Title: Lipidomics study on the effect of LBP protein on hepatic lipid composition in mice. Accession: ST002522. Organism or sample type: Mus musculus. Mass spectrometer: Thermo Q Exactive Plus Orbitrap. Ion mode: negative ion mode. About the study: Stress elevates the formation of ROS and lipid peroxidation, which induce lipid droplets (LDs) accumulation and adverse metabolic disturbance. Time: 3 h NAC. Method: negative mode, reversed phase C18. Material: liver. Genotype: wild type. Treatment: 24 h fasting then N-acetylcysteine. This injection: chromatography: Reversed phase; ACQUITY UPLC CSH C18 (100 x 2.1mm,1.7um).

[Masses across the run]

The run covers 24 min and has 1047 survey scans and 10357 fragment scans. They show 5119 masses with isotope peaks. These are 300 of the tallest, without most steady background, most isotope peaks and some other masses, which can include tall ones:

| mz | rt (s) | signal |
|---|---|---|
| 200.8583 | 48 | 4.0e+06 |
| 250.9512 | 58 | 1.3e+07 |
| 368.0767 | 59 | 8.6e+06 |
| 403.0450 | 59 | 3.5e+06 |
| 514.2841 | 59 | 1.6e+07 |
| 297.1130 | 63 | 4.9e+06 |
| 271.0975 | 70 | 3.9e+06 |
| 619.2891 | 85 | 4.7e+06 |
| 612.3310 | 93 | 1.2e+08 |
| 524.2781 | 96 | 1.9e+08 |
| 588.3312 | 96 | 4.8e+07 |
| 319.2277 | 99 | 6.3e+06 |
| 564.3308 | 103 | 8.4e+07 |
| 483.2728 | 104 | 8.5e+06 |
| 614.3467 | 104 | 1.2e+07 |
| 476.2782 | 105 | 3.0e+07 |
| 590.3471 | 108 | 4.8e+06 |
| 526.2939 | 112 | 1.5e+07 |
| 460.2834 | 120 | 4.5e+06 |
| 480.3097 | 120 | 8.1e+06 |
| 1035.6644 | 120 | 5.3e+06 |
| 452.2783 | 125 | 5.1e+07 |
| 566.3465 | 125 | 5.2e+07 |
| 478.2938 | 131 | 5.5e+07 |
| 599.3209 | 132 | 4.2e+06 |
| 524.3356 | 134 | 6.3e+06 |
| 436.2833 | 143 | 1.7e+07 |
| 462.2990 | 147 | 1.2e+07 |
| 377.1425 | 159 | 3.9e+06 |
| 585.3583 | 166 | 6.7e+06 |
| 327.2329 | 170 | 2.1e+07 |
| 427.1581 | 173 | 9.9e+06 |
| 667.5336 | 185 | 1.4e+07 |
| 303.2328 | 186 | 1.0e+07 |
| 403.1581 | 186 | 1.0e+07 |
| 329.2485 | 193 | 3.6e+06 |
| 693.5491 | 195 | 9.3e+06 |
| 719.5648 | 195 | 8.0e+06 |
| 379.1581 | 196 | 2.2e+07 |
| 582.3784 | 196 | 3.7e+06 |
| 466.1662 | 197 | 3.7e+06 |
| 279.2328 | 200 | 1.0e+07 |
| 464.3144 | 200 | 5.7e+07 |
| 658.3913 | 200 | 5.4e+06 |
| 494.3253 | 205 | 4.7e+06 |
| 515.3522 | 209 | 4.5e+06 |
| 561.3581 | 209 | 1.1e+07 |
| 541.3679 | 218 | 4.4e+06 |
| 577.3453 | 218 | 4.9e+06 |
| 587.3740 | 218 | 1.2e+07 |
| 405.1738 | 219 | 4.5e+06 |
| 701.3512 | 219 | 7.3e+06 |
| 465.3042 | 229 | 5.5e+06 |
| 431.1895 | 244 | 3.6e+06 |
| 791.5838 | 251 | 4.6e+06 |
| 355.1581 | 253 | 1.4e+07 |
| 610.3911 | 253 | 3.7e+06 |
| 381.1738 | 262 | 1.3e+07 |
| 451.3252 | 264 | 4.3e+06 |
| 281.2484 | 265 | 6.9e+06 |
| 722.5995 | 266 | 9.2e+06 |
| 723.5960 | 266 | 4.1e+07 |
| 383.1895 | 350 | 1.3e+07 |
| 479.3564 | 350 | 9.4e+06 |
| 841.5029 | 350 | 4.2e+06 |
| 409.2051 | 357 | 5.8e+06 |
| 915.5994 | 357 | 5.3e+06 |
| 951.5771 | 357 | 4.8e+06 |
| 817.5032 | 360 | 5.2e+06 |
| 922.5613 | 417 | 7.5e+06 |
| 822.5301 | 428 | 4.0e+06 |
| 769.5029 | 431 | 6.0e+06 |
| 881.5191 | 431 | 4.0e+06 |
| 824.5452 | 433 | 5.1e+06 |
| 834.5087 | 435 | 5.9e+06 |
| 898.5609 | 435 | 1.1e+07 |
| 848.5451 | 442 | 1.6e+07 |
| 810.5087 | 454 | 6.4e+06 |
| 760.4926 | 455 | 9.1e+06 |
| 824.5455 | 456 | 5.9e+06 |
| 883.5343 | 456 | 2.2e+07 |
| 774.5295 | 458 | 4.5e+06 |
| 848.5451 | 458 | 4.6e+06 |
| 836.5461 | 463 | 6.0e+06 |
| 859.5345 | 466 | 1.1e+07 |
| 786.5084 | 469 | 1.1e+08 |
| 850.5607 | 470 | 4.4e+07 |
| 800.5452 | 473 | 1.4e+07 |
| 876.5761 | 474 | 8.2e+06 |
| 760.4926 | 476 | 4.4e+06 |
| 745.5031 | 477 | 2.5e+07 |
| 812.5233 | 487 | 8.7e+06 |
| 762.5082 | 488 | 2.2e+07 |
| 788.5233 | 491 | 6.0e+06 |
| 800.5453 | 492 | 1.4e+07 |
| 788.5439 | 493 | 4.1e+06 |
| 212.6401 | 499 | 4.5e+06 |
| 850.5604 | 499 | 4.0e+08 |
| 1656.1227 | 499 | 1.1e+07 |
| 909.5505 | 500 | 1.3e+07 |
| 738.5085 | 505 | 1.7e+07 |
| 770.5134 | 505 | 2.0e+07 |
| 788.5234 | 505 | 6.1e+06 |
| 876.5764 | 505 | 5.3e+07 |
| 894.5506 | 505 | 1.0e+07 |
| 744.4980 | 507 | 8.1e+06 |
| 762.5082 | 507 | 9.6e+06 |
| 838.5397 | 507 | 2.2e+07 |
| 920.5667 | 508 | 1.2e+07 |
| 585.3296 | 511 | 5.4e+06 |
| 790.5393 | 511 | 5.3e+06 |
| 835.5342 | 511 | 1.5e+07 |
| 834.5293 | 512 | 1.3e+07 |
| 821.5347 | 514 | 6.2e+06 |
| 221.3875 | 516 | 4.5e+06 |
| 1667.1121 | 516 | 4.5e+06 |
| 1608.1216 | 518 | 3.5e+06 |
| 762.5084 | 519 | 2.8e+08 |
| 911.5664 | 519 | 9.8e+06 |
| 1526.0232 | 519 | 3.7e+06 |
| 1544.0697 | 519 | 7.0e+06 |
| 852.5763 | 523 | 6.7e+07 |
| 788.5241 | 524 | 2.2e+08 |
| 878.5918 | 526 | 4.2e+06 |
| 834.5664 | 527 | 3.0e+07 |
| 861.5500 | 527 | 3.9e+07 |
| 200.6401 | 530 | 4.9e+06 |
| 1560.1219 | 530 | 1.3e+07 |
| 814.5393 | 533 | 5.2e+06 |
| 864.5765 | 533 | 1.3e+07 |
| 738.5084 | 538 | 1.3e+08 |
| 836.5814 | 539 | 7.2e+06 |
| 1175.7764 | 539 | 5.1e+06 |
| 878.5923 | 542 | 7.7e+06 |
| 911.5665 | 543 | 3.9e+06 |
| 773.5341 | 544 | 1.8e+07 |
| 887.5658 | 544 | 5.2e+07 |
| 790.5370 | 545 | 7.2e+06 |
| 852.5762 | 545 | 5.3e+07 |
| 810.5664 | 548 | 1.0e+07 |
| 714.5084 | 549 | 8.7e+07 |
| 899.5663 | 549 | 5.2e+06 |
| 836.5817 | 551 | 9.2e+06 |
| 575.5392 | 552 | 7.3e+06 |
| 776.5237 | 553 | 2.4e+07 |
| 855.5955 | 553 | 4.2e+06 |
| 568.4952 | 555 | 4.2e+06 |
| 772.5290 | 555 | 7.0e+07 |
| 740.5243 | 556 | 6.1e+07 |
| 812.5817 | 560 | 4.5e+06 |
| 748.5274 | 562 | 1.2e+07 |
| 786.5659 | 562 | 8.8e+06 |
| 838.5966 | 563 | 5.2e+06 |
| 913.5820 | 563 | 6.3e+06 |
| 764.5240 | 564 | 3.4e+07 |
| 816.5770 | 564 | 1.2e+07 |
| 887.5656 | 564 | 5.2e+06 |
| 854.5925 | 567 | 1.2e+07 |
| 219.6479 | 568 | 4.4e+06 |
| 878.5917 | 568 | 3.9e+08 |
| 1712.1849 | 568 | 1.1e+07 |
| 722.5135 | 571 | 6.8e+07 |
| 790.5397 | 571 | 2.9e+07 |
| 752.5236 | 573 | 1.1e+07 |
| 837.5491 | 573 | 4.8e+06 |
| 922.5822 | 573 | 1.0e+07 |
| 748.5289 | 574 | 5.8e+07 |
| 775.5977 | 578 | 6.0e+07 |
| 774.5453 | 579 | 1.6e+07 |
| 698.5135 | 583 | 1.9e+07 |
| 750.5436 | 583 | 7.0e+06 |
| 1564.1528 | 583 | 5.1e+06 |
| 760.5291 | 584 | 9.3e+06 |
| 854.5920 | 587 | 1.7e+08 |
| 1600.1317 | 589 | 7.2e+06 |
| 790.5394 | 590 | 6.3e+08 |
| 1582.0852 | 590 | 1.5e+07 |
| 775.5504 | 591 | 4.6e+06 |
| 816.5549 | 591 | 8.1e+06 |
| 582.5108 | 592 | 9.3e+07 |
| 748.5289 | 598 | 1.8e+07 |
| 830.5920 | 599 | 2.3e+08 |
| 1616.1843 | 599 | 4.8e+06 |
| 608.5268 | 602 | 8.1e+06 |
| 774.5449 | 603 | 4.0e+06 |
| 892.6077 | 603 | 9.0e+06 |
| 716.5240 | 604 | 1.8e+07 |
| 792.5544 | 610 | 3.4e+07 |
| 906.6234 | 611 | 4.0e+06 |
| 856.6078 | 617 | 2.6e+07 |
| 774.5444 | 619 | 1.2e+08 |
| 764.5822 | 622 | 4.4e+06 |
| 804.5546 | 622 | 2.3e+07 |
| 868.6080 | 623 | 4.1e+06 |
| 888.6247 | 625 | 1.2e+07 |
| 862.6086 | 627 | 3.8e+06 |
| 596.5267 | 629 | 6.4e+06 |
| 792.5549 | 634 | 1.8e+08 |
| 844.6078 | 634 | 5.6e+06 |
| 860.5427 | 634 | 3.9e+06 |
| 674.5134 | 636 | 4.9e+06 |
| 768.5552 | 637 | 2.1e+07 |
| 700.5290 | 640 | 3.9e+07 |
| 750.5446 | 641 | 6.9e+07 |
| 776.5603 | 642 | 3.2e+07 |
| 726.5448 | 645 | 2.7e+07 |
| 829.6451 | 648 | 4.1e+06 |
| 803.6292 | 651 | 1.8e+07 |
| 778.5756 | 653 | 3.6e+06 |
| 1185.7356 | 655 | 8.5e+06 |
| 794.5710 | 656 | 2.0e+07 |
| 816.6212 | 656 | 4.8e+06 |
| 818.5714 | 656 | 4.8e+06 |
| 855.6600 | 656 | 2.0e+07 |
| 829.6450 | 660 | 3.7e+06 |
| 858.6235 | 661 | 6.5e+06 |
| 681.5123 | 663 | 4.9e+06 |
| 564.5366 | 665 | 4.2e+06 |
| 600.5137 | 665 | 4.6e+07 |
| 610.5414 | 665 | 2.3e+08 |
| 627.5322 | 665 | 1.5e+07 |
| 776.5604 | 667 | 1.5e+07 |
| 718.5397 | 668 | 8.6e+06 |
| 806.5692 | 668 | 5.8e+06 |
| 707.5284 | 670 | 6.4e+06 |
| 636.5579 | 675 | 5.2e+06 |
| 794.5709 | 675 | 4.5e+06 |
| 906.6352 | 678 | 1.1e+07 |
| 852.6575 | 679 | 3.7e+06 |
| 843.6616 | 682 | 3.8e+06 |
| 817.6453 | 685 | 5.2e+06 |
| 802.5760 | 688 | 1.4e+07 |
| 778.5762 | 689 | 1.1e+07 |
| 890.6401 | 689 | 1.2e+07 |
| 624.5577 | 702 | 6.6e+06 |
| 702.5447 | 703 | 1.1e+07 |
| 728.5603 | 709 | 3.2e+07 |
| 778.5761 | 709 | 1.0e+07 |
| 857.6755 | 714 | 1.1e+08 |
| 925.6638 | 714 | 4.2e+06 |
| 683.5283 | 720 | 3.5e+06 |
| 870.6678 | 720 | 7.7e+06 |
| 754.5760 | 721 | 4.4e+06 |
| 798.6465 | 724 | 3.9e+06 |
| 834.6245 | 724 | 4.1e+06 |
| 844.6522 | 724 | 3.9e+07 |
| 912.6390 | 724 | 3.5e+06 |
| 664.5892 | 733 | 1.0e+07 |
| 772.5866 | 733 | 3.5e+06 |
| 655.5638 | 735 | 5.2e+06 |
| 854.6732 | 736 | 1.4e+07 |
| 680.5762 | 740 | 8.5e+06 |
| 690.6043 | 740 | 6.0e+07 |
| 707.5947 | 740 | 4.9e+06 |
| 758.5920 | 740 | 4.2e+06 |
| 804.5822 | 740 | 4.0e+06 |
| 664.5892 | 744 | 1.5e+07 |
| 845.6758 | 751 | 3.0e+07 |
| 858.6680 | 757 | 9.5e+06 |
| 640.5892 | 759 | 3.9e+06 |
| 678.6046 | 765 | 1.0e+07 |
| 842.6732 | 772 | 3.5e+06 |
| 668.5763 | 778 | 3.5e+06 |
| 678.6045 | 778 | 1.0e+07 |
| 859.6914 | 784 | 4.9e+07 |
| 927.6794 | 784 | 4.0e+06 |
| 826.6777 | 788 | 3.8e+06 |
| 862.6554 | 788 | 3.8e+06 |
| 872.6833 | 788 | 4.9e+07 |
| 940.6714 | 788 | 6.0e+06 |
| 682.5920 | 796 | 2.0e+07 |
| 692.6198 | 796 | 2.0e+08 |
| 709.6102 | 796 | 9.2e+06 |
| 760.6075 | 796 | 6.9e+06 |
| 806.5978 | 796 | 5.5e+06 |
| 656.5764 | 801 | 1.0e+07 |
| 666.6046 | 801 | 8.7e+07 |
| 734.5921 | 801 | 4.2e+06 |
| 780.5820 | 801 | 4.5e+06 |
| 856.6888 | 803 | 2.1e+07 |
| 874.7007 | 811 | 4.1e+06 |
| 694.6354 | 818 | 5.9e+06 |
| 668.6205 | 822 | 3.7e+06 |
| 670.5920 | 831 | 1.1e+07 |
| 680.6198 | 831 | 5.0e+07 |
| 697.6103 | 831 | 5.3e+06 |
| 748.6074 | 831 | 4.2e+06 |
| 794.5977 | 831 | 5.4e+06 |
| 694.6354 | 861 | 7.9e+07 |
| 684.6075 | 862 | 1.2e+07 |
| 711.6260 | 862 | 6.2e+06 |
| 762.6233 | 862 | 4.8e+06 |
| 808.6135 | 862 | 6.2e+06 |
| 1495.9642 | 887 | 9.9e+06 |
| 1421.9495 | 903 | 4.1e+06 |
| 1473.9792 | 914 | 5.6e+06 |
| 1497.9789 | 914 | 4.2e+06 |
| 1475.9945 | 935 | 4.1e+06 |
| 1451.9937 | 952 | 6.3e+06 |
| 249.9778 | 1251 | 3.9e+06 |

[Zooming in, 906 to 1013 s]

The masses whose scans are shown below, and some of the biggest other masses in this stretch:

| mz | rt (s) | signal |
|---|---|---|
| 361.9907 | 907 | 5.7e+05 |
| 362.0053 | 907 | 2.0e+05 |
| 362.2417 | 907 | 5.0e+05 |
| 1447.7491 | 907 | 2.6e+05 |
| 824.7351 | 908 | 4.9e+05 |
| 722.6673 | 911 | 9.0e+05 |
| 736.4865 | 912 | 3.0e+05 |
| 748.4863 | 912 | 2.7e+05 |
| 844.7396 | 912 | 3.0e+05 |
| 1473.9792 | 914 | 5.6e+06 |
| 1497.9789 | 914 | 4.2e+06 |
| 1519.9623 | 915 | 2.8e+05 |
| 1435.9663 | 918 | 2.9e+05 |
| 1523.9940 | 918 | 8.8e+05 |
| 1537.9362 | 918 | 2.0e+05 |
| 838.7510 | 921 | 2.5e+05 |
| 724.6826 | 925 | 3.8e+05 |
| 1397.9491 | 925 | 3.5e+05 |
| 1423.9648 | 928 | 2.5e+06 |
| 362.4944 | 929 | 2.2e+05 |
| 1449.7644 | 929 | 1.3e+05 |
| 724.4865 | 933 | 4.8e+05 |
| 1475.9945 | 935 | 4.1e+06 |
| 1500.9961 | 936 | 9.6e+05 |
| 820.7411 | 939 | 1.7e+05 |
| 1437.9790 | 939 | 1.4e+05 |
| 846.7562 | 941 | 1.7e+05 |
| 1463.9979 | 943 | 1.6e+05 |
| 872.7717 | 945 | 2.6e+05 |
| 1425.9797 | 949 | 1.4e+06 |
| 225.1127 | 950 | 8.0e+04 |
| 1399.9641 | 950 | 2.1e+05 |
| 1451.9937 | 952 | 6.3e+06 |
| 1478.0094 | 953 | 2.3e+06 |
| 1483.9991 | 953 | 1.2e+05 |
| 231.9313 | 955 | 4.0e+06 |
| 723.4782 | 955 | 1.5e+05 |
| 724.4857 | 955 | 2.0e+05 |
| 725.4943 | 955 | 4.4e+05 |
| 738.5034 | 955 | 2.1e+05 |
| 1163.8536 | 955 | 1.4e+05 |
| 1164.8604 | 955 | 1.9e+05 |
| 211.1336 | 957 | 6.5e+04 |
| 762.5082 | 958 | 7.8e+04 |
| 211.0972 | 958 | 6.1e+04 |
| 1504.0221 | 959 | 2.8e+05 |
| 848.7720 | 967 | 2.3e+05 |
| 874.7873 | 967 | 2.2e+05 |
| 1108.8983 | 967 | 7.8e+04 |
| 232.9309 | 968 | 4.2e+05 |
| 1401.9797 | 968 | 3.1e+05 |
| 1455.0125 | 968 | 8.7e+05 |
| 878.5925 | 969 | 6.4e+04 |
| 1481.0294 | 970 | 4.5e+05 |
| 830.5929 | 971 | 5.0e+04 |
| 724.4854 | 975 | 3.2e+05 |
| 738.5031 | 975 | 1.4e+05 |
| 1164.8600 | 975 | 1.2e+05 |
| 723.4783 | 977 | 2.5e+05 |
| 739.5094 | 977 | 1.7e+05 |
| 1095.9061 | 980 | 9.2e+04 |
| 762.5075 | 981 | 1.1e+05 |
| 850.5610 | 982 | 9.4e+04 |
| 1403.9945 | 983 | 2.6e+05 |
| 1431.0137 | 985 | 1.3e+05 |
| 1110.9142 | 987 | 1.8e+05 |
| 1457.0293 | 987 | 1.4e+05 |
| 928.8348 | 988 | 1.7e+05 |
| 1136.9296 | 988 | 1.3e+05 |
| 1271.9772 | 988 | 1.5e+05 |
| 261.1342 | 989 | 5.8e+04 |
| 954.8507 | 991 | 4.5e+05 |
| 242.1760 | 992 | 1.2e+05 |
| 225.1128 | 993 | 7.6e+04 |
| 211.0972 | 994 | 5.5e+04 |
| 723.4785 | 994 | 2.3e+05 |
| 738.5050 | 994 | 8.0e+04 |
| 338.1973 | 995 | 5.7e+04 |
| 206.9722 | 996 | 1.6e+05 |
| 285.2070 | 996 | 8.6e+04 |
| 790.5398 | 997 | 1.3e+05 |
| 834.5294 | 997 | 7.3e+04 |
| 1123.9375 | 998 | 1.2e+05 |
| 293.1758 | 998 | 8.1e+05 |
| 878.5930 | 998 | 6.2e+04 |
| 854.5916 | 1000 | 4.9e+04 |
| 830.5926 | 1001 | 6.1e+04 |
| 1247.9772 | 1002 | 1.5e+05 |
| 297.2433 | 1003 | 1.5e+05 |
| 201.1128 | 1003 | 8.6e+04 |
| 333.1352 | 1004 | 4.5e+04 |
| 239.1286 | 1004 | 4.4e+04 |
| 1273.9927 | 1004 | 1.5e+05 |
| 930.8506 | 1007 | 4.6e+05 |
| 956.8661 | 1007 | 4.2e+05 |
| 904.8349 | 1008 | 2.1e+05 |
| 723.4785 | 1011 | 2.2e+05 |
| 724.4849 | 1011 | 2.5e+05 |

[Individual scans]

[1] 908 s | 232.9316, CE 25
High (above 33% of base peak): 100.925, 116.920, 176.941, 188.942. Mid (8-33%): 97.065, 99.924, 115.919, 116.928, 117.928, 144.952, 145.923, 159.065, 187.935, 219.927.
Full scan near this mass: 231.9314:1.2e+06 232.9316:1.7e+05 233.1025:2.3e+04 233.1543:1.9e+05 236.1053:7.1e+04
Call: Reads as inorganic or metal-containing ion. The spectrum may be mixed.

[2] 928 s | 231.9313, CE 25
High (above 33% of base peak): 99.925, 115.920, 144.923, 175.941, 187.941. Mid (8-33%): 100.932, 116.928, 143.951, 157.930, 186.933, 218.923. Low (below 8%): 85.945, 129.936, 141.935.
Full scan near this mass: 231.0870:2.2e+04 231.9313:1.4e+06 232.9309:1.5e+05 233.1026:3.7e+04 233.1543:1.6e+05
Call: Reads as inorganic or metal-containing ion.

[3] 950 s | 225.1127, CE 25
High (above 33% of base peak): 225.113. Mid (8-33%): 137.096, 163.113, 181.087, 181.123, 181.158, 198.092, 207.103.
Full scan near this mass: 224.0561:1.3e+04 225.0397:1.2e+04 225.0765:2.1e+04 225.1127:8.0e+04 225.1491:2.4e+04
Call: Tentative composition C12H17O4-.
Peaks: 225.113 precursor; 207.103 C12H15O3- (H2O lost); 181.123 C11H17O2- (CO2 lost); 181.087 C10H13O3- (C2H4O lost); 163.113 C11H15O- (CH2O3 lost)

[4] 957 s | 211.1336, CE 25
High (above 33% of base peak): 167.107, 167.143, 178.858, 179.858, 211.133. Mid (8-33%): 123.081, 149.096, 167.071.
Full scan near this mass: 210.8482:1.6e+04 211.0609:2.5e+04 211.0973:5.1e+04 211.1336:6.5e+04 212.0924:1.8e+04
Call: Neutral losses: CO2 to 167.143. The spectrum may be mixed.

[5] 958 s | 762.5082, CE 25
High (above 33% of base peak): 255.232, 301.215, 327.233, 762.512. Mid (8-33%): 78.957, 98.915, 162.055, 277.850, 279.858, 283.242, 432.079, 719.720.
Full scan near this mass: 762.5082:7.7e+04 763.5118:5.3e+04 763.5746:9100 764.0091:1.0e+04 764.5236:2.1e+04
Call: Probably PE 38:6, C43H74NO8P, as [M-H]-. This scan alone may not settle the call.
Peaks: 762.512 precursor; 327.233 C22H31O2-; 283.242 C21H31-; 255.232 C16H31O2-

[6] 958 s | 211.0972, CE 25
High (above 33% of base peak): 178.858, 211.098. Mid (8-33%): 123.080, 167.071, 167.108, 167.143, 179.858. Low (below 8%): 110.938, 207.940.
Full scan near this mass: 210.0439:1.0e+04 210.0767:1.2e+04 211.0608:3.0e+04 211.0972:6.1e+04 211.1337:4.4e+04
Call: Neutral losses: CO2 to 167.108. The spectrum may be mixed.

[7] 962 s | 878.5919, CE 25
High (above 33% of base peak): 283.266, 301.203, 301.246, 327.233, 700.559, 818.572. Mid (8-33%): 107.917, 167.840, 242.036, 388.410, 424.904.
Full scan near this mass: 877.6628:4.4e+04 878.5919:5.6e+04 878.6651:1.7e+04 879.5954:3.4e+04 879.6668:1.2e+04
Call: Lipid PC 40:6 (C48H84NO8P, [M+HCOO]-); chains and positions are not fixed.

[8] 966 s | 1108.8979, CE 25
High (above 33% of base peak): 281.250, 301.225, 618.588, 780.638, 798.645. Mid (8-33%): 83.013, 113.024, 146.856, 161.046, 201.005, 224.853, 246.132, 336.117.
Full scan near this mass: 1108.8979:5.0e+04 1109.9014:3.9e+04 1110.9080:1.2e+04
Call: Unassigned.

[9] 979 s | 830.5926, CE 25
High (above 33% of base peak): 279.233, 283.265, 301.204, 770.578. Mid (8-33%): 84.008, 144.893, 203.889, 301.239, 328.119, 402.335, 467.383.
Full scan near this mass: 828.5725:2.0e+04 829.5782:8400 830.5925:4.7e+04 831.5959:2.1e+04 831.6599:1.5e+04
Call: Ion C45H85NO10P-, likely [M+HCOO]- of C44H84NO8P; structure open. Likely class: Glycerophospholipids. This scan alone may not settle the call.
Peaks: 328.119 C18H18NO5-; 301.204 C19H27NO2-•; 283.265 C18H35O2-; 279.233 C18H31O2-; 84.008 C3H2NO2-

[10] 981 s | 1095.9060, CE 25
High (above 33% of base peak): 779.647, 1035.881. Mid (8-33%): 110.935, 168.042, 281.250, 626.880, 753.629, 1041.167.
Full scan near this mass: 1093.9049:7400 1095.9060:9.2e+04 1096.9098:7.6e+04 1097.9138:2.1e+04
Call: Neutral losses: C2H4O2 to 1035.881.

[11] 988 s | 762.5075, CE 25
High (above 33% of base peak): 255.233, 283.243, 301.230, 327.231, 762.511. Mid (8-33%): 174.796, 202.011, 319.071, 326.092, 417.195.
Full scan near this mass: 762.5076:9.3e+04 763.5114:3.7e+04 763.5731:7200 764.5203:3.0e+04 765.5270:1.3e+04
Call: Ion C43H73NO8P-, likely [M-H]- of C43H74NO8P; structure open. Likely class: Glycerophospholipids.
Peaks: 762.511 precursor; 417.195 C26H27NO4-•; 327.231 C15H36O5P-; 326.092 C15H19O6P-•; 283.243 C21H31-; 255.233 C16H31O2-

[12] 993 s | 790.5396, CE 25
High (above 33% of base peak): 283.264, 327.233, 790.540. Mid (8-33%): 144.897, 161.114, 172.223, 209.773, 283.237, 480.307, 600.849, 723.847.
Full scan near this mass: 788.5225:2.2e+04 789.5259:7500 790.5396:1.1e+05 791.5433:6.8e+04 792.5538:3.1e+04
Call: Ion C45H77NO8P-, likely [M-H]- of C45H78NO8P; structure open. Likely class: Glycerophospholipids.
Peaks: 790.540 precursor; 327.233 C22H31O2-; 283.264 C18H35O2-

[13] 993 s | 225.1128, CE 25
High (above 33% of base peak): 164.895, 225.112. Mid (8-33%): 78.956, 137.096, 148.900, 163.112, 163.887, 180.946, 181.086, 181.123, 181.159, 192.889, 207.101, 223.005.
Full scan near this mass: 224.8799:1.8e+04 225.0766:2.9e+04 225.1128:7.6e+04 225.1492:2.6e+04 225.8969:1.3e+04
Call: Neutral losses: H2O to 207.101, CO2 to 181.123. The spectrum may be mixed.

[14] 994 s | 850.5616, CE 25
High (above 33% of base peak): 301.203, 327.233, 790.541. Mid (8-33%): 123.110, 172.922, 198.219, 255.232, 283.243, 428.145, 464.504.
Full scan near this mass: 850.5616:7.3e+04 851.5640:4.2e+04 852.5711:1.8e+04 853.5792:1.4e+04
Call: PC 16:0_22:6, C46H80NO8P, [M+HCOO]-; phosphatidylcholine by its class-specific fragments. Chain lengths come from the fragments; sn-positions and double-bond positions are open.
Peaks: 327.233 C22H31O2-; 301.203 C16H29O5-; 283.243 C21H31-; 255.232 C16H31O2-

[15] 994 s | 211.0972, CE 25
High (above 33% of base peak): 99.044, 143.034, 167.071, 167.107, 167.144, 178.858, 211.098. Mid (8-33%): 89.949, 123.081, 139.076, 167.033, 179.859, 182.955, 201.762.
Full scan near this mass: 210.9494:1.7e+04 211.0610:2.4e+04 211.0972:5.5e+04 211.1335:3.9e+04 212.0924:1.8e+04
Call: Neutral losses: CO2 to 167.107, C5H8 to 143.034. The spectrum may be mixed.

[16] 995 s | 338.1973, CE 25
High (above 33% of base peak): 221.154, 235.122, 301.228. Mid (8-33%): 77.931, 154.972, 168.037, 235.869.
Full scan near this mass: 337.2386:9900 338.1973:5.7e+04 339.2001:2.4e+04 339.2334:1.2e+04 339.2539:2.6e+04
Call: Tentative composition C18H28NO5-. This scan alone may not settle the call. Some main peaks are unassigned, so the spectrum may be mixed.

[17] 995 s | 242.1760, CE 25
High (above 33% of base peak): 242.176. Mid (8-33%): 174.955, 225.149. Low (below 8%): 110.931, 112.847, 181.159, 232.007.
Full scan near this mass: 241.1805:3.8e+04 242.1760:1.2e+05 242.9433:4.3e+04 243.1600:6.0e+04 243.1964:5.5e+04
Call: Tentative composition C13H24NO3-.

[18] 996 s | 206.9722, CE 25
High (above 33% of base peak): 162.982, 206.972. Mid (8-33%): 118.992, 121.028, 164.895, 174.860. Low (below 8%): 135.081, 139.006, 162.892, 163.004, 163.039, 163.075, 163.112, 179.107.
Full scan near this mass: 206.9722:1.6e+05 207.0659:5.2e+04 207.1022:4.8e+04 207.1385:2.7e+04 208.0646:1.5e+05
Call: Reads as inorganic or metal-containing ion. The spectrum may be mixed.

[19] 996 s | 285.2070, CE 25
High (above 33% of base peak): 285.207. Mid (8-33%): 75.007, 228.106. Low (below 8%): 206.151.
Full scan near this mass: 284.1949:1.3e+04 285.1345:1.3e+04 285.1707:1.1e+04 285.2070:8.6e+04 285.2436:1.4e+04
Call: Tentative composition C16H29O4-.

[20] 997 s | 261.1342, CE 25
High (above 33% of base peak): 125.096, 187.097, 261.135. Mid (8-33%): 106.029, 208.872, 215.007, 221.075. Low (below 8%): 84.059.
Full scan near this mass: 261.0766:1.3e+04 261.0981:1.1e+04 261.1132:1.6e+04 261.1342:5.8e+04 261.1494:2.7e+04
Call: Tentative composition C12H21O6-. This scan alone may not settle the call. The spectrum may be mixed.
Peaks: 261.135 precursor; 187.097 C9H15O4- (C3H6O2 lost)

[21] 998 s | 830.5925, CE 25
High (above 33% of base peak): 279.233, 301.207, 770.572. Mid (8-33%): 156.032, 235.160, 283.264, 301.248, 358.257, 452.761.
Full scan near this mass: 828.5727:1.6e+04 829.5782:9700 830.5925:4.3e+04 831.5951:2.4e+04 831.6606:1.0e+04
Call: The fragments point to phosphatidylcholine: PC 18:0_18:2, C44H84NO8P, [M+HCOO]-.
Peaks: 770.572 C43H81NO8P- (C2H4O2 lost); 283.264 C18H35O2-; 279.233 C18H31O2-

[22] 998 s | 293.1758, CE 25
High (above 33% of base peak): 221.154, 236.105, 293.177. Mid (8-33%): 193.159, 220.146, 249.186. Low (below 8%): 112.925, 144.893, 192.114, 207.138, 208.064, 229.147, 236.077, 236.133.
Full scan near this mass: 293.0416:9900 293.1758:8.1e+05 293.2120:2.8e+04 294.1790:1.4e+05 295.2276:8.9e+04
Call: The ion is best explained as C17H25O4-.
Peaks: 293.177 precursor; 249.186 C16H25O2- (CO2 lost); 236.105 C13H16O4-•; 221.154 C14H21O2- (C3H4O2 lost); 220.146 C14H20O2-•; 193.159 C13H21O-

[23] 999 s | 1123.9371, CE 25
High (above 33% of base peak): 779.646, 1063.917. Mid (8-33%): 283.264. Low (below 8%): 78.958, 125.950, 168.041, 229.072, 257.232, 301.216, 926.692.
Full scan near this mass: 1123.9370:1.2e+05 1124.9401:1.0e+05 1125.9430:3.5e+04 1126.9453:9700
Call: Tentative composition C66H128N2O9P-.
Structure candidates for C65H127N2O7P [M+HCOO]-, most likely first: CCCCCCCCC=CCCCCCCCCCCCCCC(=O)NC(COP(=O)([O-])OCC[N+](C)(C)C)C(C=CCCCCCCCCCCCCC)OC(=O)CCCCCCCCCCCCCCCCC 11%; CCCCCCCCC=CCCCCCCCCCCCCCCCC(=O)NC(COP(=O)([O-])OCC[N+](C)(C)C)C(C=CCCCCCCCCCCC)OC(=O)CCCCCCCCCCCCCCCCC 8%; none of these 81%
Peaks: 1063.917 C64H124N2O7P- (C2H4O2 lost); 301.216 C20H29O2-; 283.264 C18H35O2-; 229.072 C10H13O6-; 78.958 O3P-

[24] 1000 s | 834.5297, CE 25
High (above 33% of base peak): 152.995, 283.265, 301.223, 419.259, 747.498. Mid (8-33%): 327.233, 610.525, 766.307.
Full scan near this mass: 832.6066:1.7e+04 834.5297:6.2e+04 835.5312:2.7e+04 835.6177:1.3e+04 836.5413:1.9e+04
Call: Level 3: PS 18:0_22:6 | C46H78NO10P | [M-H]-.
Peaks: 747.498 C43H72O8P- (C3H5NO2 lost); 419.259 C28H35O3-; 327.233 C22H31O2-; 283.265 C18H35O2-; 152.995 C3H6O5P-

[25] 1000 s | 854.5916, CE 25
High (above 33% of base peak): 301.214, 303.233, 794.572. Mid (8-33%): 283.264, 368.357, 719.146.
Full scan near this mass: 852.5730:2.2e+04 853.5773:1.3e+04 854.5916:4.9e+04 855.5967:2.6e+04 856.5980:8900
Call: phosphatidylcholine; PC 18:0_20:4; C46H84NO8P; [M+HCOO]-.
Peaks: 794.572 C45H81NO8P- (C2H4O2 lost); 303.233 C20H31O2-; 283.264 C18H35O2-

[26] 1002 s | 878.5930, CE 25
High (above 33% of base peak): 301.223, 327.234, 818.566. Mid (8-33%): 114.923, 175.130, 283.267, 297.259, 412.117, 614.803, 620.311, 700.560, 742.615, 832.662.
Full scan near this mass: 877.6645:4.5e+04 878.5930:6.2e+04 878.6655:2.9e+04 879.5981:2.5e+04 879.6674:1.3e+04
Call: Composition C49H85NO10P-; not identified further.

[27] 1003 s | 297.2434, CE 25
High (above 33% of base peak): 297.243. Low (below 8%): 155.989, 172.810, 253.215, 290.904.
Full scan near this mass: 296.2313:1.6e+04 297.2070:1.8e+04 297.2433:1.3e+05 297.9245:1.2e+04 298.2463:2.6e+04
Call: Tentative composition C18H33O3-. This scan alone may not settle the call.

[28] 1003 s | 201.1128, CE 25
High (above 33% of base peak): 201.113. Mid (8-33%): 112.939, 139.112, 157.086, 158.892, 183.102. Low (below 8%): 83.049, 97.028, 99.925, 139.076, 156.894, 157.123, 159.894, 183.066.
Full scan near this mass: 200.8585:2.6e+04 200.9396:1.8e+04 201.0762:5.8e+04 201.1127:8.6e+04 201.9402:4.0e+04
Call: Ion C10H17O4-, likely [M-H]- of C10H18O4; structure open. This scan alone may not settle the call. The spectrum may be mixed.
Structure candidates for C10H18O4 [M-H]-, most likely first: Sebacic acid, O=C(O)CCCCCCCCC(=O)O 39%; 3-hydroxy-4-oxodecanoic acid, CCCCCCC(=O)C(O)CC(=O)O 3%; none of these 58%
Peaks: 201.113 precursor; 183.102 C10H15O3- (H2O lost); 157.123 C9H17O2- (CO2 lost); 157.086 C8H13O3- (C2H4O lost); 139.112 C9H15O- (CH2O3 lost); 139.076 C8H11O2- (C2H6O2 lost); 83.049 C5H7O-

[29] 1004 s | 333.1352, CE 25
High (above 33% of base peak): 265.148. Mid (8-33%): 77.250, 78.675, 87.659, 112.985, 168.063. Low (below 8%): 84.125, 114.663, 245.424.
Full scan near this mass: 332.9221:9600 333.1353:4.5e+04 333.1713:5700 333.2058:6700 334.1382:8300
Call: Tentative composition C13H26NaO6S-. Another ion of the same compound would help confirm this.
Peaks: 265.148 C12H25O4S- (CHNaO2 lost); 112.985 C2H2NaO4-

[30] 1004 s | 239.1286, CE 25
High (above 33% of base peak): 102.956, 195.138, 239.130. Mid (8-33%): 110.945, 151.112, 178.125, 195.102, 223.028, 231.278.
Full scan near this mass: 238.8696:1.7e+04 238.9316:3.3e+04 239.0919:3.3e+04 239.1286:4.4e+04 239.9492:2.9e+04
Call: Neutral losses: CO2 to 195.138. The spectrum may be mixed.

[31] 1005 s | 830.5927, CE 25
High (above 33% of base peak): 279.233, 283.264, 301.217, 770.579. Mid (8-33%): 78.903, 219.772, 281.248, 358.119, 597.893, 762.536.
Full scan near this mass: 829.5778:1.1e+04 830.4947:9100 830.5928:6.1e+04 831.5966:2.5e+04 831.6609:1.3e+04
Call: Ion C45H85NO10P-, likely [M+HCOO]- of C44H84NO8P; structure open. Likely class: Glycerophospholipids.
Peaks: 358.119 C16H23O7P-•; 301.217 C20H29O2-; 283.264 C18H35O2-; 281.248 C18H33O2-; 279.233 C18H31O2-

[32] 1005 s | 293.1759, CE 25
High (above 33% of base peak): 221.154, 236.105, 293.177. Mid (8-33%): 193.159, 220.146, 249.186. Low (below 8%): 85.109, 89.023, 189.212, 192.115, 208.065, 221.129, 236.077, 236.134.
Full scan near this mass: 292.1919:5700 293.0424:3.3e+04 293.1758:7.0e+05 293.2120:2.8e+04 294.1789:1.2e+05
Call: Precursor ion composition C17H25O4-; no structure assigned.
Peaks: 293.177 precursor; 249.186 C16H25O2- (CO2 lost); 236.105 C13H16O4-•; 221.154 C14H21O2- (C3H4O2 lost); 220.146 C14H20O2-•; 193.159 C13H21O-

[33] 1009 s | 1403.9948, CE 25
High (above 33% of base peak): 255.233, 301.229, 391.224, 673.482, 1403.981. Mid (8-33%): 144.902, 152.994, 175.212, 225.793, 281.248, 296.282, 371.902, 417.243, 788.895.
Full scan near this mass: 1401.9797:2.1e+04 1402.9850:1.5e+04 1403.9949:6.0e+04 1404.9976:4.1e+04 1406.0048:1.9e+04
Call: Tentative composition C77H145O17P2-. This scan alone may not settle the call.

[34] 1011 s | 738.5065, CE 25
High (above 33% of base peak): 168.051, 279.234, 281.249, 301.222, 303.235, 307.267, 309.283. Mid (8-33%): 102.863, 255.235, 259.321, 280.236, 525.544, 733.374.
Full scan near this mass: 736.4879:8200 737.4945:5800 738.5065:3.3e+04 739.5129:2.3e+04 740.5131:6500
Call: Ion C41H73NO8P-, likely [M-H]- of C41H74NO8P; structure open.

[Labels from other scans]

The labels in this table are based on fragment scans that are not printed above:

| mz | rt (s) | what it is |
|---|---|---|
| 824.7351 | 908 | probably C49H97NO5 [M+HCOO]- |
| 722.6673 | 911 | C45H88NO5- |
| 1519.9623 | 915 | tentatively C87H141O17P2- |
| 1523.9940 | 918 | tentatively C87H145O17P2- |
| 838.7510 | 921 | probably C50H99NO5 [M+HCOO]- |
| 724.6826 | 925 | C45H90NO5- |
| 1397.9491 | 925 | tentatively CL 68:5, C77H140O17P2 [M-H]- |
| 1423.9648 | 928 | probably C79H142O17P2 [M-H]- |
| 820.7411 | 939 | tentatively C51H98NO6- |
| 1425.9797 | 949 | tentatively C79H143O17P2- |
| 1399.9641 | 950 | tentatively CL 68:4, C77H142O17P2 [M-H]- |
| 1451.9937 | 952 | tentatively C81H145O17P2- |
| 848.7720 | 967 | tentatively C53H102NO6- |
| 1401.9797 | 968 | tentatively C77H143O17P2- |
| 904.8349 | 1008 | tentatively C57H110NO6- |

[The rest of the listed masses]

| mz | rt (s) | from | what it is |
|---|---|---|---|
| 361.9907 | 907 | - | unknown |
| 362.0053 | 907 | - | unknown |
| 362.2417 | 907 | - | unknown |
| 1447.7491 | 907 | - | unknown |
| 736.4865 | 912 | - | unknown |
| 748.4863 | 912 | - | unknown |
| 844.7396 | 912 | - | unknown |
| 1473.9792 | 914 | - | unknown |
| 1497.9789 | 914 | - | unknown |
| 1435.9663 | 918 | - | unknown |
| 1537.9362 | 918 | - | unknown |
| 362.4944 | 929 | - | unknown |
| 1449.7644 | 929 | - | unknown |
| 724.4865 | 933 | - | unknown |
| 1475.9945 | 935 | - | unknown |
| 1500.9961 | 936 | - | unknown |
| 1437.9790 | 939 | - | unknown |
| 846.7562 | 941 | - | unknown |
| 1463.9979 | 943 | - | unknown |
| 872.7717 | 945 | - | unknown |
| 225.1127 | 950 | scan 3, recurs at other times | tentatively C12H17O4- (perhaps background, or a peak's tail) |
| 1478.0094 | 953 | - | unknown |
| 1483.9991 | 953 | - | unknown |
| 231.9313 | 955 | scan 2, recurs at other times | probably an inorganic or metal-containing ion (perhaps background, or a peak's tail) |
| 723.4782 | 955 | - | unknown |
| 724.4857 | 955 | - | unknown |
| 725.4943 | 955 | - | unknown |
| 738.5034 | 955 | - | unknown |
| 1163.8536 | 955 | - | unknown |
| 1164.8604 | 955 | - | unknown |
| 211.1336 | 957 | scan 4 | unknown |
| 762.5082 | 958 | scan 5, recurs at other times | likely PE 38:6, C43H74NO8P [M-H]- (perhaps background, or a peak's tail) |
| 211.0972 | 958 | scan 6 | unknown |
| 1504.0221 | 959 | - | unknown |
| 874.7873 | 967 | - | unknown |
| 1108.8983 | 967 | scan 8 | unknown |
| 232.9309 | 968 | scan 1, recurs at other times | probably an inorganic or metal-containing ion (perhaps background, or a peak's tail) |
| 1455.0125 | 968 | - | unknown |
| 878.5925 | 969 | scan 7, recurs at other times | likely PC 40:6, C48H84NO8P [M+HCOO]- (perhaps background, or a peak's tail) |
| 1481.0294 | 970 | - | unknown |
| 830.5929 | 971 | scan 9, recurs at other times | probably C44H84NO8P [M+HCOO]- (perhaps background, or a peak's tail) |
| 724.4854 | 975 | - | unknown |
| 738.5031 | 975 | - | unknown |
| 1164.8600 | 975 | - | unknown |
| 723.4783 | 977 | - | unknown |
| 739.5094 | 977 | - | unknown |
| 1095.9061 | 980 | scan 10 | unknown |
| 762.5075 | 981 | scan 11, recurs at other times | probably C43H74NO8P [M-H]- (perhaps background, or a peak's tail) |
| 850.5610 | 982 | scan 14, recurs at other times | PC 16:0_22:6, C46H80NO8P [M+HCOO]- (perhaps background, or a peak's tail) |
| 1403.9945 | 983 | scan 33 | tentatively C77H145O17P2- |
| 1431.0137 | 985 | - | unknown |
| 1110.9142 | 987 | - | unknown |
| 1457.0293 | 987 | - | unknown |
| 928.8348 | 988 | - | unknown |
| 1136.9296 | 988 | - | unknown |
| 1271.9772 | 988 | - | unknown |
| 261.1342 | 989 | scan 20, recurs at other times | tentatively C12H21O6- (the spectrum may be mixed) (perhaps background, or a peak's tail) |
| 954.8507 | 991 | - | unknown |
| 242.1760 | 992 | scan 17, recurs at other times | tentatively C13H24NO3- (perhaps background, or a peak's tail) |
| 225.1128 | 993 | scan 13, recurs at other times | unknown (perhaps background, or a peak's tail) |
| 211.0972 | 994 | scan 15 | unknown |
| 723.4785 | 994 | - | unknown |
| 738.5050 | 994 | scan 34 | probably C41H74NO8P [M-H]- |
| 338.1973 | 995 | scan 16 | tentatively C18H28NO5- (the spectrum may be mixed) |
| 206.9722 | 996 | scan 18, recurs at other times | probably an inorganic or metal-containing ion (perhaps background, or a peak's tail) |
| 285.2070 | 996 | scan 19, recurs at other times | tentatively C16H29O4- (perhaps background, or a peak's tail) |
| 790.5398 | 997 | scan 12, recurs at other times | probably C45H78NO8P [M-H]- (perhaps background, or a peak's tail) |
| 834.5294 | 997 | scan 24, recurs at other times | PS 18:0_22:6, C46H78NO10P [M-H]- (perhaps background, or a peak's tail) |
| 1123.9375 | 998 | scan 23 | tentatively C66H128N2O9P- |
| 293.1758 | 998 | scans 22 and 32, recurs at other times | C17H25O4- (perhaps background, or a peak's tail) |
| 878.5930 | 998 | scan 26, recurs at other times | probably C49H85NO10P- (perhaps background, or a peak's tail) |
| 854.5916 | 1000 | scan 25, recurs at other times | PC 18:0_20:4, C46H84NO8P [M+HCOO]- (perhaps background, or a peak's tail) |
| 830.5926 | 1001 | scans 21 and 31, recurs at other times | PC 18:0_18:2, C44H84NO8P [M+HCOO]- (perhaps background, or a peak's tail) |
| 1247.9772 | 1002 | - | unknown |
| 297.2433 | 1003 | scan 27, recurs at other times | tentatively C18H33O3- (perhaps background, or a peak's tail) |
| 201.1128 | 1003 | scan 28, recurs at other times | probably C10H18O4 [M-H]- (the spectrum may be mixed) (perhaps background, or a peak's tail) |
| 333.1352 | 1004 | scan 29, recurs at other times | tentatively C13H26NaO6S- (perhaps background, or a peak's tail) |
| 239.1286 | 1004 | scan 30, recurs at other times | unknown (perhaps background, or a peak's tail) |
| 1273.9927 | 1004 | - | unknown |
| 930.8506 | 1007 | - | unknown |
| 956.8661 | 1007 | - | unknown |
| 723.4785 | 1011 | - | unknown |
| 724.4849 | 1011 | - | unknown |